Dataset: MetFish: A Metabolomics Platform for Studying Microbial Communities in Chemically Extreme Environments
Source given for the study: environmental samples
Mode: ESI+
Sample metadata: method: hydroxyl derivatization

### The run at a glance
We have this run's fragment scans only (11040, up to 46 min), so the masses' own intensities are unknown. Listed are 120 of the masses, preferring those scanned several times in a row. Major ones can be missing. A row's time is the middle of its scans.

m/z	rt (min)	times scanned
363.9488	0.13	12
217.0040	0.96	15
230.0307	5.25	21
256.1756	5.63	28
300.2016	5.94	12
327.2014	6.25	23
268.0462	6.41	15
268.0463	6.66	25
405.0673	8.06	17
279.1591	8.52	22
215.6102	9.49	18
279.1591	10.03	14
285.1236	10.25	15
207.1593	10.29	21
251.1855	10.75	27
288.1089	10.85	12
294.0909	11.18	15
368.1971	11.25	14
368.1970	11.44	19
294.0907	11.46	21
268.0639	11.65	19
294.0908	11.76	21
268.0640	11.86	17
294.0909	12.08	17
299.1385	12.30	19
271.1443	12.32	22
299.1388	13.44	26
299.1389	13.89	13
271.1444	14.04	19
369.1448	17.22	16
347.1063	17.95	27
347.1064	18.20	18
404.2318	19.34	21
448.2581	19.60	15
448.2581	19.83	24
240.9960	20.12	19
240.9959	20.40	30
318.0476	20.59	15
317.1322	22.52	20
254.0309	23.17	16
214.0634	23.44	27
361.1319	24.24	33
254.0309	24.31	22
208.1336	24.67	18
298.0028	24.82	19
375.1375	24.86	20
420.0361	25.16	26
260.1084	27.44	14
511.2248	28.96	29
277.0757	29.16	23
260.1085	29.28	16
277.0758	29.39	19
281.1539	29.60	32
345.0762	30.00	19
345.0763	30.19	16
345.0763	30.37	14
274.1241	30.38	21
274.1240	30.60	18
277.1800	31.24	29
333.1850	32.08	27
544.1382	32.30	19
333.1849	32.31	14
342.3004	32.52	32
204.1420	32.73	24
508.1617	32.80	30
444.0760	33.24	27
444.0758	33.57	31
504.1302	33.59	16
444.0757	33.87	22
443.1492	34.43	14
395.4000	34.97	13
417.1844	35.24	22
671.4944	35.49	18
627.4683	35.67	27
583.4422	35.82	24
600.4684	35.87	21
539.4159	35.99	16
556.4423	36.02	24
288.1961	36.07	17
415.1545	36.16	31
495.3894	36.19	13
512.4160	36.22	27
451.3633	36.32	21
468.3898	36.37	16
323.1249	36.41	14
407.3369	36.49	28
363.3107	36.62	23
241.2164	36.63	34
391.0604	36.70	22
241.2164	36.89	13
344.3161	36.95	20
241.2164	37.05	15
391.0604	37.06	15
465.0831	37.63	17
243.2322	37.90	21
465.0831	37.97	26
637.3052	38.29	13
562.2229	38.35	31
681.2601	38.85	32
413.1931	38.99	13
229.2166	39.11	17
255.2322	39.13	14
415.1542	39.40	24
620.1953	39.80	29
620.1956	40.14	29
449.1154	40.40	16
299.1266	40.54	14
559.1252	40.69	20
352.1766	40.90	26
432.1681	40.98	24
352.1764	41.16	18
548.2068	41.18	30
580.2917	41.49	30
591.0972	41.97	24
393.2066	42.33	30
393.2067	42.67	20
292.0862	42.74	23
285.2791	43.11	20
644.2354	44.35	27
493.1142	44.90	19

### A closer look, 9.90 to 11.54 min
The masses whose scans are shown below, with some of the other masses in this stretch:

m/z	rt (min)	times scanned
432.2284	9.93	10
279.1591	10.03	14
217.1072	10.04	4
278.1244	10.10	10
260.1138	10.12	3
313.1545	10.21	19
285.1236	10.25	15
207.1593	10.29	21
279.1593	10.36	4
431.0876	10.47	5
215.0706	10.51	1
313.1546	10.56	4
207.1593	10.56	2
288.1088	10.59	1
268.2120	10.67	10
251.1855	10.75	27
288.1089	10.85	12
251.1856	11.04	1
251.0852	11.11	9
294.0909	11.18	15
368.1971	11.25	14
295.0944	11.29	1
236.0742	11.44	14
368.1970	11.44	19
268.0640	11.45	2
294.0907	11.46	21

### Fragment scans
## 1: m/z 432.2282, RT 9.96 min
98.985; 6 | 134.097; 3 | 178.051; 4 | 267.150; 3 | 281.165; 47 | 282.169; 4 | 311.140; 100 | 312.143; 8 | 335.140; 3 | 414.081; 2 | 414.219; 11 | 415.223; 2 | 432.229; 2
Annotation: Ion formula probably C26H30N3O3+. (p = 0.65).
Assigned peaks:
- m/z 281.165 C18H21N2O+ (C8H9NO2 lost)
- m/z 311.140 C18H19N2O3+ (C8H11N lost)
- m/z 414.219 C26H28N3O2+ (H2O lost)
- m/z 432.229 C26H30N3O3+ (precursor)

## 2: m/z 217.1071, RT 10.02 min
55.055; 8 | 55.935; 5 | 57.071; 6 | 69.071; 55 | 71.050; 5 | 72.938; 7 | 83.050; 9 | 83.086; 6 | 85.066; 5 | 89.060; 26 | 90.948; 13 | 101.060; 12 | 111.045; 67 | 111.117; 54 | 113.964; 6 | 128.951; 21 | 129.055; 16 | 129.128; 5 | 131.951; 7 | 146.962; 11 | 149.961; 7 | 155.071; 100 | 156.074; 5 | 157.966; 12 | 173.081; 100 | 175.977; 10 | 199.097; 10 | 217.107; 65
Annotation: [M+H]+ of C10H16O5; best candidate, uncertain: Lactone G (AA-DEG), O=C1CCCCC(=O)OCCOCCO1. (p = 0.50).
Assigned peaks:
- m/z 55.055 C4H7+ (C6H10O5 lost)
- m/z 57.071 C4H9+ (C6H8O5 lost)
- m/z 69.071 C5H9+ (C5H8O5 lost)
- m/z 71.050 C4H7O+ (C6H10O4 lost)
- m/z 83.050 C5H7O+ (C5H10O4 lost)
- m/z 83.086 C6H11+ (C4H6O5 lost)
- m/z 85.066 C5H9O+ (C5H8O4 lost)
- m/z 89.060 C4H9O2+ (C6H8O3 lost)
- m/z 101.060 C5H9O2+ (C5H8O3 lost)
- m/z 111.045 C6H7O2+ (C4H10O3 lost)
- m/z 111.117 C8H15+ (C2H2O5 lost)
- m/z 129.055 C6H9O3+ (C4H8O2 lost)
- m/z 129.128 C8H17O+ (C2O4 lost)
- m/z 155.071 C8H11O3+ (C2H6O2 lost)
- m/z 173.081 C8H13O4+ (C2H4O lost)
- m/z 199.097 C10H15O4+ (H2O lost)
- m/z 217.107 C10H17O5+ (precursor)
Possible structures (probability):
- Lactone G (AA-DEG), O=C1CCCCC(=O)OCCOCCO1 as [M+H]+ 0.50
- bis(2-hydroxyethyl) hexanedioate, O=C(CCCCC(=O)OCCO)OCCO as [M+H-H2O]+ 0.07
- 6-[2-(2-hydroxyethoxy)ethoxy]-6-oxohexanoic acid, O=C(O)CCCCC(=O)OCCOCCO as [M+H-H2O]+ 0.06
- something else 0.37

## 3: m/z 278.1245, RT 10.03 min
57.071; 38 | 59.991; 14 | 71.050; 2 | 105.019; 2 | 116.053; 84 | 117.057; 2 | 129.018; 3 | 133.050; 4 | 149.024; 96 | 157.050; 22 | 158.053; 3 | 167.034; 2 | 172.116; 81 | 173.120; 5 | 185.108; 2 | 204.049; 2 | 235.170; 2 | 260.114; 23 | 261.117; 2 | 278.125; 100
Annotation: C12H24NO2S2+; most likely C12H23NO2S2 as [M+H]+. No structure assigned. (p = 0.77). Likely class: Carboxylic acids and derivatives.
Assigned peaks:
- m/z 57.071 C4H9+
- m/z 59.991 CH2NS+
- m/z 116.053 C5H10NS+ (C7H14O2S lost)
- m/z 172.116 C9H18NS+ (C3H6O2S lost)
- m/z 260.114 C12H22NOS2+ (H2O lost)
- m/z 278.125 C12H24NO2S2+ (precursor)
Possible structures for C12H23NO2S2 [M+H]+ (probability):
- CCCCN(CCCC)C(=S)SCCC(=O)O (in silico) 0.17
- something else 0.83

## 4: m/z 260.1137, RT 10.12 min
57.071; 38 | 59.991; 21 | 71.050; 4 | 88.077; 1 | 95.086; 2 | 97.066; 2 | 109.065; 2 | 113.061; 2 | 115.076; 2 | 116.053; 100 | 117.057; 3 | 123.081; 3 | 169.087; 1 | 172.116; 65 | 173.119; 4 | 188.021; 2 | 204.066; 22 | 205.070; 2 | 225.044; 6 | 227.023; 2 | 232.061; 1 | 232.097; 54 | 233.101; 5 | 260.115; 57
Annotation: Comes out with scan 3, and together they fit one molecule, C12H23NO2S2, as [M+H]+ there and [M+H-H2O]+ here. That would make the ion C12H22NOS2+.
Assigned peaks:
- m/z 57.071 C4H9+
- m/z 59.991 CH2NS+
- m/z 71.050 C4H7O+ (C8H15NS2 lost)
- m/z 116.053 C5H10NS+ (C7H12OS lost)
- m/z 172.116 C9H18NS+ (C3H4OS lost)
- m/z 260.115 C12H22NOS2+ (precursor)

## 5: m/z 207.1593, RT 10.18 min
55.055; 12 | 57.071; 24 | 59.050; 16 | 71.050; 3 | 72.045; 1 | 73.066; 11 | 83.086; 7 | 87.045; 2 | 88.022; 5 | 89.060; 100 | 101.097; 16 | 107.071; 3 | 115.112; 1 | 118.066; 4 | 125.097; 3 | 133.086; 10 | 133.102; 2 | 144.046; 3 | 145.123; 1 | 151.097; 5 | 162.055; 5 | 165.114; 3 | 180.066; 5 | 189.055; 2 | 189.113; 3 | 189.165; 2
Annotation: Tentatively Triethylene glycol monobutyl ether, CCCCOCCOCCOCCO or a related isomer (C10H22O4, [M+H]+). (p = 0.68).
Assigned peaks:
- m/z 55.055 C4H7+
- m/z 57.071 C4H9+ (C6H14O4 lost)
- m/z 59.050 C3H7O+ (C7H16O3 lost)
- m/z 73.066 C4H9O+ (C6H14O3 lost)
- m/z 83.086 C6H11+
- m/z 89.060 C4H9O2+ (C6H14O2 lost)
- m/z 101.097 C6H13O+ (C4H10O3 lost)
- m/z 133.086 C6H13O3+ (C4H10O lost)
- m/z 151.097 C6H15O4+ (C4H8 lost)
Possible structures for C10H22O4 [M+H]+ (probability):
- Triethylene glycol monobutyl ether, CCCCOCCOCCOCCO 0.43
- something else 0.57

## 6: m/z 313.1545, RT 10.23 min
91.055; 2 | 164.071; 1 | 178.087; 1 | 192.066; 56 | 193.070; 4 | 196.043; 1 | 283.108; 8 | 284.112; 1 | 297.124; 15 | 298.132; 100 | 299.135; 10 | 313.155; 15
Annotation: Ranked ion formulas (unconfirmed): C18H21N2O3+, score 0.88. The first would be C18H20N2O3 as [M+H]+. Assuming C18H21N2O3+: fragment formulas: 297.124 C17H17N2O3+, 283.108 C16H15N2O3+, 192.066 C10H10NO3+. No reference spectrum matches.

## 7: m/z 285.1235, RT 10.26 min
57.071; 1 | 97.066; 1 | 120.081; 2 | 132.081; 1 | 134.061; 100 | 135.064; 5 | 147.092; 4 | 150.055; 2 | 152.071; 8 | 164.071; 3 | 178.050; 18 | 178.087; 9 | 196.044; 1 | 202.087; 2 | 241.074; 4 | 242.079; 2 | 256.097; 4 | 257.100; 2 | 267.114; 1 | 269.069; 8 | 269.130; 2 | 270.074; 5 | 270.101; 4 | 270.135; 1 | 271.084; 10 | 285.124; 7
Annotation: C16H17N2O3+; most likely C16H16N2O3 as [M+H]+. No structure assigned. (p = 0.83).
Assigned peaks:
- m/z 134.061 C8H8NO+ (C8H9NO2 lost)
- m/z 152.071 C8H10NO2+ (C8H7NO lost)
- m/z 178.050 C9H8NO3+ (C7H9N lost)
- m/z 178.087 C10H12NO2+ (C6H5NO lost)
- m/z 256.097 C15H14NO3+ (CH3N lost)
- m/z 285.124 C16H17N2O3+ (precursor)
Possible structures for C16H16N2O3 [M+H]+ (probability):
- [2-(methylamino)benzoyl] 2-(methylamino)benzoate, CNc1ccccc1C(=O)OC(=O)c1ccccc1NC 0.16
- something else 0.84

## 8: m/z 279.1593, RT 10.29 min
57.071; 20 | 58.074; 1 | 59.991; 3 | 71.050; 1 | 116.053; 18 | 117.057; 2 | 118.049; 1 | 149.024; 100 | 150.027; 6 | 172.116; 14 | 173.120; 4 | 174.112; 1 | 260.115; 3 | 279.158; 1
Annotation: C16H23O4+; most likely C16H22O4 as [M+H]+. No structure assigned. (p = 0.87). Likely class: Benzene and substituted derivatives.
Assigned peaks:
- m/z 57.071 C4H9+
- m/z 149.024 C8H5O3+ (C8H18O lost)
- m/z 279.158 C16H23O4+ (precursor)
Possible structures for C16H22O4 [M+H]+ (probability):
- Dibutyl phthalate, CCCCOC(=O)c1ccccc1C(=O)OCCCC 0.44
- Diisobutyl phthalate, CC(C)COC(=O)c1ccccc1C(=O)OCC(C)C 0.09
- Octyl hydrogen phthalate, CCCCCCCCOC(=O)c1ccccc1C(=O)O 0.03
- something else 0.44

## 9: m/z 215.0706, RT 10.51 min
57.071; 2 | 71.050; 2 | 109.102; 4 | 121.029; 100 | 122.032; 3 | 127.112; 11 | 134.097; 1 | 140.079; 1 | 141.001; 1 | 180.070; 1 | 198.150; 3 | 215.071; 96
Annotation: Tentatively 4,4'-Dihydroxybenzophenone, O=C(c1ccc(O)cc1)c1ccc(O)cc1 or a related isomer (C13H10O3, [M+H]+). (p = 0.63).
Assigned peaks:
- m/z 121.029 C7H5O2+ (C6H6O lost)
- m/z 215.071 C13H11O3+ (precursor)
Possible structures for C13H10O3 [M+H]+ (probability):
- 4,4'-Dihydroxybenzophenone, O=C(c1ccc(O)cc1)c1ccc(O)cc1 0.19
- Phenyl salicylate, O=C(Oc1ccccc1)c1ccccc1O 0.16
- 2,4'-Dihydroxybenzophenone, O=C(c1ccc(O)cc1)c1ccccc1O 0.08
- 2,2'-Dihydroxybenzophenone, O=C(c1ccccc1O)c1ccccc1O 0.03
- something else 0.54

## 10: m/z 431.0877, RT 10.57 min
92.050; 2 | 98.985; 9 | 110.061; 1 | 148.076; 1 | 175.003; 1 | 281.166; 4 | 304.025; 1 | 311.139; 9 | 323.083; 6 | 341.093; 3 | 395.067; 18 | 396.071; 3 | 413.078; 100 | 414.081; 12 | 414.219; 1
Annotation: Neutral losses: H2O to 413.078, 2 H2O to 395.067. Ranked ion formulas (unconfirmed): C21H16N2NaO7+, score 0.15. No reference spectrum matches.

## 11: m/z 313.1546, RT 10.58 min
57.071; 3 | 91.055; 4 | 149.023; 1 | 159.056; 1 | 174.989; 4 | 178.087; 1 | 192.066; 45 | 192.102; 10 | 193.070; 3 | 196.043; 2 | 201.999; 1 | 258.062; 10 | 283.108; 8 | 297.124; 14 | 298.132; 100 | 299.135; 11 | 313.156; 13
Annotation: Ranked ion formulas (unconfirmed): C18H21N2O3+, score 0.79. The first would be C18H20N2O3 as [M+H]+. Assuming C18H21N2O3+: assigned ions: 297.124 C17H17N2O3+, 283.108 C16H15N2O3+, 192.102 C11H14NO2+, 192.066 C10H10NO3+, 91.055 C7H7+. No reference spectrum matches.

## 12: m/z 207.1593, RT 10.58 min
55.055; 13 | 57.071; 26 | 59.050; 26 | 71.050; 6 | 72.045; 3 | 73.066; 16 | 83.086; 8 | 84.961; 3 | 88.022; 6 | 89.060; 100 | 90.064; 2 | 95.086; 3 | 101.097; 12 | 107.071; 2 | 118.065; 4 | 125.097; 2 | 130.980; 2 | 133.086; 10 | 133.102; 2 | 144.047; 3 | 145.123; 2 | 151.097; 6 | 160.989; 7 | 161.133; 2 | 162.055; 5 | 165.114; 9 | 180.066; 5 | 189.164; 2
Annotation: Tentatively Triethylene glycol monobutyl ether, CCCCOCCOCCOCCO or a related isomer (C10H22O4, [M+H]+). (p = 0.67). Likely class: Organooxygen compounds.
Assigned peaks:
- m/z 55.055 C4H7+
- m/z 57.071 C4H9+ (C6H14O4 lost)
- m/z 59.050 C3H7O+ (C7H16O3 lost)
- m/z 71.050 C4H7O+
- m/z 73.066 C4H9O+ (C6H14O3 lost)
- m/z 83.086 C6H11+
- m/z 89.060 C4H9O2+ (C6H14O2 lost)
- m/z 101.097 C6H13O+ (C4H10O3 lost)
- m/z 133.086 C6H13O3+ (C4H10O lost)
- m/z 151.097 C6H15O4+ (C4H8 lost)
- m/z 165.114 C7H17O4+ (C3H6 lost)
Possible structures for C10H22O4 [M+H]+ (probability):
- Triethylene glycol monobutyl ether, CCCCOCCOCCOCCO 0.42
- something else 0.58

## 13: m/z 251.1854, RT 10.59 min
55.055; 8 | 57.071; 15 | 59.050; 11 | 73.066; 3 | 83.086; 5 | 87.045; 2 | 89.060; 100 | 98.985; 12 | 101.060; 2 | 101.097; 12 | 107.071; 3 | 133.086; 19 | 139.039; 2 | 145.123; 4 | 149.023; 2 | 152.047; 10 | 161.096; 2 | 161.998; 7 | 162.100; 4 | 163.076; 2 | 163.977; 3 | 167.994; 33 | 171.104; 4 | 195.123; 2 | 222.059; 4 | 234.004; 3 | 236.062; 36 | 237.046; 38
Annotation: [M+H]+ of C12H26O5; best candidate, uncertain: Tetraethyleneglycol monobutyl ether, CCCCOCCOCCOCCOCCO. (p = 0.65). Likely class: Organooxygen compounds.
Assigned peaks:
- m/z 55.055 C4H7+
- m/z 57.071 C4H9+ (C8H18O5 lost)
- m/z 59.050 C3H7O+ (C9H20O4 lost)
- m/z 83.086 C6H11+
- m/z 89.060 C4H9O2+ (C8H18O3 lost)
- m/z 101.097 C6H13O+ (C6H14O4 lost)
- m/z 133.086 C6H13O3+ (C6H14O2 lost)
- m/z 171.104 C9H15O3+
Possible structures for C12H26O5 [M+H]+ (probability):
- Tetraethyleneglycol monobutyl ether, CCCCOCCOCCOCCOCCO 0.65
- something else 0.35

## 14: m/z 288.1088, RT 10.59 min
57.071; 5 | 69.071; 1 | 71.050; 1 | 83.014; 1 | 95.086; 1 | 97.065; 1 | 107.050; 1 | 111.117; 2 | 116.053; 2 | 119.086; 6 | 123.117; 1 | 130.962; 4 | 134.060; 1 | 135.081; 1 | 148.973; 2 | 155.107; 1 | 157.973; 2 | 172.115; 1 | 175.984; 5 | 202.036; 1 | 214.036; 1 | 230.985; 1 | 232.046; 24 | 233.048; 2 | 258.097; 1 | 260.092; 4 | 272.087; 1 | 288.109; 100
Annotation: Neutral losses: C4H8 to 232.046. Low-mass fragments fit 111.117 C8H15+, 69.071 C5H9+, 57.071 C4H9+. Ranked ion formulas (unconfirmed): C13H22NO2S2+, score 0.46; C12H18NO7+, score 0.12. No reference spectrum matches.

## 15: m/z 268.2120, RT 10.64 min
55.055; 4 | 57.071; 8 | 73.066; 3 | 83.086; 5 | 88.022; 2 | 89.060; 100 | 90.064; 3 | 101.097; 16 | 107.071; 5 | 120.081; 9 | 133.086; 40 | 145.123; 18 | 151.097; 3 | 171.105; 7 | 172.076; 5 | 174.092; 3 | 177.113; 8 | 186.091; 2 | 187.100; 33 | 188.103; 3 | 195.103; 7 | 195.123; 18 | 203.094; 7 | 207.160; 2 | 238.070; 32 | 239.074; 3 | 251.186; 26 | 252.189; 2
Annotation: Elutes with scan 13, and the two masses fit one molecule, C12H26O5, as [M+H]+ there and [M+NH4]+ here. Likely Tetraethyleneglycol monobutyl ether, CCCCOCCOCCOCCOCCO (C12H26O5, [M+NH4]+). (p = 0.87). Likely class: Organooxygen compounds.
Assigned peaks:
- m/z 55.055 C4H7+
- m/z 57.071 C4H9+
- m/z 83.086 C6H11+
- m/z 89.060 C4H9O2+
- m/z 101.097 C6H13O+
- m/z 107.071 C4H11O3+ (C8H19NO2 lost)
- m/z 133.086 C6H13O3+
- m/z 145.123 C8H17O2+
- m/z 195.123 C8H19O5+ (C4H11N lost)
- m/z 251.186 C12H27O5+ (NH3 lost)
Possible structures for C12H26O5 [M+NH4]+ (probability):
- Tetraethyleneglycol monobutyl ether, CCCCOCCOCCOCCOCCO 0.87
- something else 0.13

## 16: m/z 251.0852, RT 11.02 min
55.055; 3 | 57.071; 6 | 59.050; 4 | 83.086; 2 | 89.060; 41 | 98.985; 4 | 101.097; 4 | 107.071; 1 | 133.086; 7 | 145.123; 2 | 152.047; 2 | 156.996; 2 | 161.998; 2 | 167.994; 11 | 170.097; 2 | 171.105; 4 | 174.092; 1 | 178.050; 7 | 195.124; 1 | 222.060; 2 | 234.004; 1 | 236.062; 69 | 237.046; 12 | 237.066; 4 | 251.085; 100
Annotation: Likely Dansylamide, CN(C)c1cccc2c(S(N)(=O)=O)cccc12 (C12H14N2O2S, [M+H]+). (p = 0.86).
Assigned peaks:
- m/z 57.071 C4H9+ (C8H6N2O2S lost)
- m/z 59.050 C3H7O+ (C9H8N2OS lost)
- m/z 251.085 C12H15N2O2S+ (precursor)
Possible structures for C12H14N2O2S [M+H]+ (probability):
- Dansylamide, CN(C)c1cccc2c(S(N)(=O)=O)cccc12 0.86
- something else 0.14

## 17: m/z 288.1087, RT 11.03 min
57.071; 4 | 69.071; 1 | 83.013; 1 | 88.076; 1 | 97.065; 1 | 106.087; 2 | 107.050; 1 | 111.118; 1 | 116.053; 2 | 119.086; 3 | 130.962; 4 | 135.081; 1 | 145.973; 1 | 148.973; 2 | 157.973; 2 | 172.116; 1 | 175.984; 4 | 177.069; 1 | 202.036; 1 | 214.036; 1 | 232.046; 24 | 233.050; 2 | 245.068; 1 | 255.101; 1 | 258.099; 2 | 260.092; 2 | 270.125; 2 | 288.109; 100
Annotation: Neutral losses: C4H8 to 232.046. Low-mass fragments fit 106.087 C4H12NO2+, 57.071 C4H9+. Ranked ion formulas (unconfirmed): C13H22NO2S2+, score 0.39; C12H18NO7+, score 0.17. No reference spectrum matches.

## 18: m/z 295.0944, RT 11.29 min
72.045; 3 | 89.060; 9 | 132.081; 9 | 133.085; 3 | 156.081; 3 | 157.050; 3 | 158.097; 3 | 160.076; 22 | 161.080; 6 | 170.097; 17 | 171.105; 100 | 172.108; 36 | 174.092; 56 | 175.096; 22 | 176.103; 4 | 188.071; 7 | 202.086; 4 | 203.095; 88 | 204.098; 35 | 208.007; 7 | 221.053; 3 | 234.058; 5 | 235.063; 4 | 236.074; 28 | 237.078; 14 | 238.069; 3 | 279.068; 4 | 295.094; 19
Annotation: C13H16N3O3S+; most likely C13H15N3O3S as [M+H]+. No structure assigned. What was isolated is the M+1 isotope of that ion. (p = 0.73)

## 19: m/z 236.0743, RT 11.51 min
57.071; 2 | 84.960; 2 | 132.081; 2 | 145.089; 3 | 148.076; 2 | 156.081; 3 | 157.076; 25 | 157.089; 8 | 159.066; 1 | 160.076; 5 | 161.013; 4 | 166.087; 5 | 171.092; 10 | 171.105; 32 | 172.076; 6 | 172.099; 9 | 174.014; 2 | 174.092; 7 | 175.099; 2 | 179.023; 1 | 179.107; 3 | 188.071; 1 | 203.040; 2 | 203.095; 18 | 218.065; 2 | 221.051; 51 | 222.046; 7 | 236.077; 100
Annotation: [M+H]+ of C12H13NO2S; best candidate, uncertain: 5-(dimethylamino)naphthalene-1-sulfinic acid, CN(C)c1cccc2c(S(=O)O)cccc12. (p = 0.51). Likely class: Naphthalenes.
Assigned peaks:
- m/z 132.081 C9H10N+ (C3H4O2S lost)
- m/z 148.076 C9H10NO+ (C3H4OS lost)
- m/z 156.081 C11H10N+ (CH4O2S lost)
- m/z 160.076 C10H10NO+ (C2H4OS lost)
- m/z 166.087 C9H12NO2+ (C3H2S lost)
- m/z 172.076 C11H10NO+ (CH4OS lost)
- m/z 174.092 C11H12NO+ (CH2OS lost)
- m/z 218.065 C12H12NOS+ (H2O lost)
- m/z 236.077 C12H14NO2S+ (precursor)
Possible structures for C12H13NO2S [M+H]+ (probability):
- 5-(dimethylamino)naphthalene-1-sulfinic acid, CN(C)c1cccc2c(S(=O)O)cccc12 0.51
- something else 0.49

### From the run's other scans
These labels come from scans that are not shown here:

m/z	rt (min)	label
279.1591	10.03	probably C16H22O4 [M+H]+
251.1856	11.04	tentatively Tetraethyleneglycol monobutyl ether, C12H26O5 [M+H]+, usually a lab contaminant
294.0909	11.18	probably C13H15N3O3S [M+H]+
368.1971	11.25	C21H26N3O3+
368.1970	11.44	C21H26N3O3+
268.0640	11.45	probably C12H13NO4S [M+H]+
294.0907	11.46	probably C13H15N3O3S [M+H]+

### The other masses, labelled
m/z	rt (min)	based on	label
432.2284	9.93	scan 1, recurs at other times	tentatively C26H30N3O3+ (perhaps background, or a peak's tail)
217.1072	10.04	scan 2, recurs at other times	tentatively Lactone G (AA-DEG), C10H16O5 [M+H]+, usually a lab contaminant (perhaps background, or a peak's tail)
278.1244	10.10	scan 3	probably C12H23NO2S2 [M+H]+
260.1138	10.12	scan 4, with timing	probably [M+H-H2O]+ of the molecule that gives 278.1244 (C12H23NO2S2)
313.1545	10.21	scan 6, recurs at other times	no label (perhaps background, or a peak's tail)
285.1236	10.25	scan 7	probably C16H16N2O3 [M+H]+
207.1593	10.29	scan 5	tentatively Triethylene glycol monobutyl ether or an isomer, C10H22O4 [M+H]+, usually a lab contaminant
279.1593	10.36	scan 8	probably C16H22O4 [M+H]+
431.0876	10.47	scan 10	no label
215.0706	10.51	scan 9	tentatively 4,4'-Dihydroxybenzophenone or an isomer, C13H10O3 [M+H]+, usually a lab contaminant
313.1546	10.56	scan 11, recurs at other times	no label (perhaps background, or a peak's tail)
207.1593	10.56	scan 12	tentatively Triethylene glycol monobutyl ether or an isomer, C10H22O4 [M+H]+, usually a lab contaminant
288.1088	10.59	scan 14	no label
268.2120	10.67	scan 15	likely Tetraethyleneglycol monobutyl ether, C12H26O5 [M+NH4]+, usually a lab contaminant
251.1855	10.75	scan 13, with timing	probably [M+H]+ of the molecule that gives 268.2120 (likely Tetraethyleneglycol monobutyl ether), usually a lab contaminant
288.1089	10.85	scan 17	no label
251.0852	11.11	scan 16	likely Dansylamide, C12H14N2O2S [M+H]+
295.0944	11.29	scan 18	perhaps an isotope peak of C13H16N3O3S+
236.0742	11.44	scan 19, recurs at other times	tentatively 5-(dimethylamino)naphthalene-1-sulfinic acid, C12H13NO2S [M+H]+ (perhaps background, or a peak's tail)

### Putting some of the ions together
- At 10.10 min, 2 masses probably come from one molecule, C12H23NO2S2: 278.1244 [M+H]+ and 260.1138 [M+H-H2O]+.
- At 10.67 min, 2 masses probably come from one molecule, likely Tetraethyleneglycol monobutyl ether (C12H26O5), usually a lab contaminant: 268.2120 [M+NH4]+ and 251.1855 [M+H]+.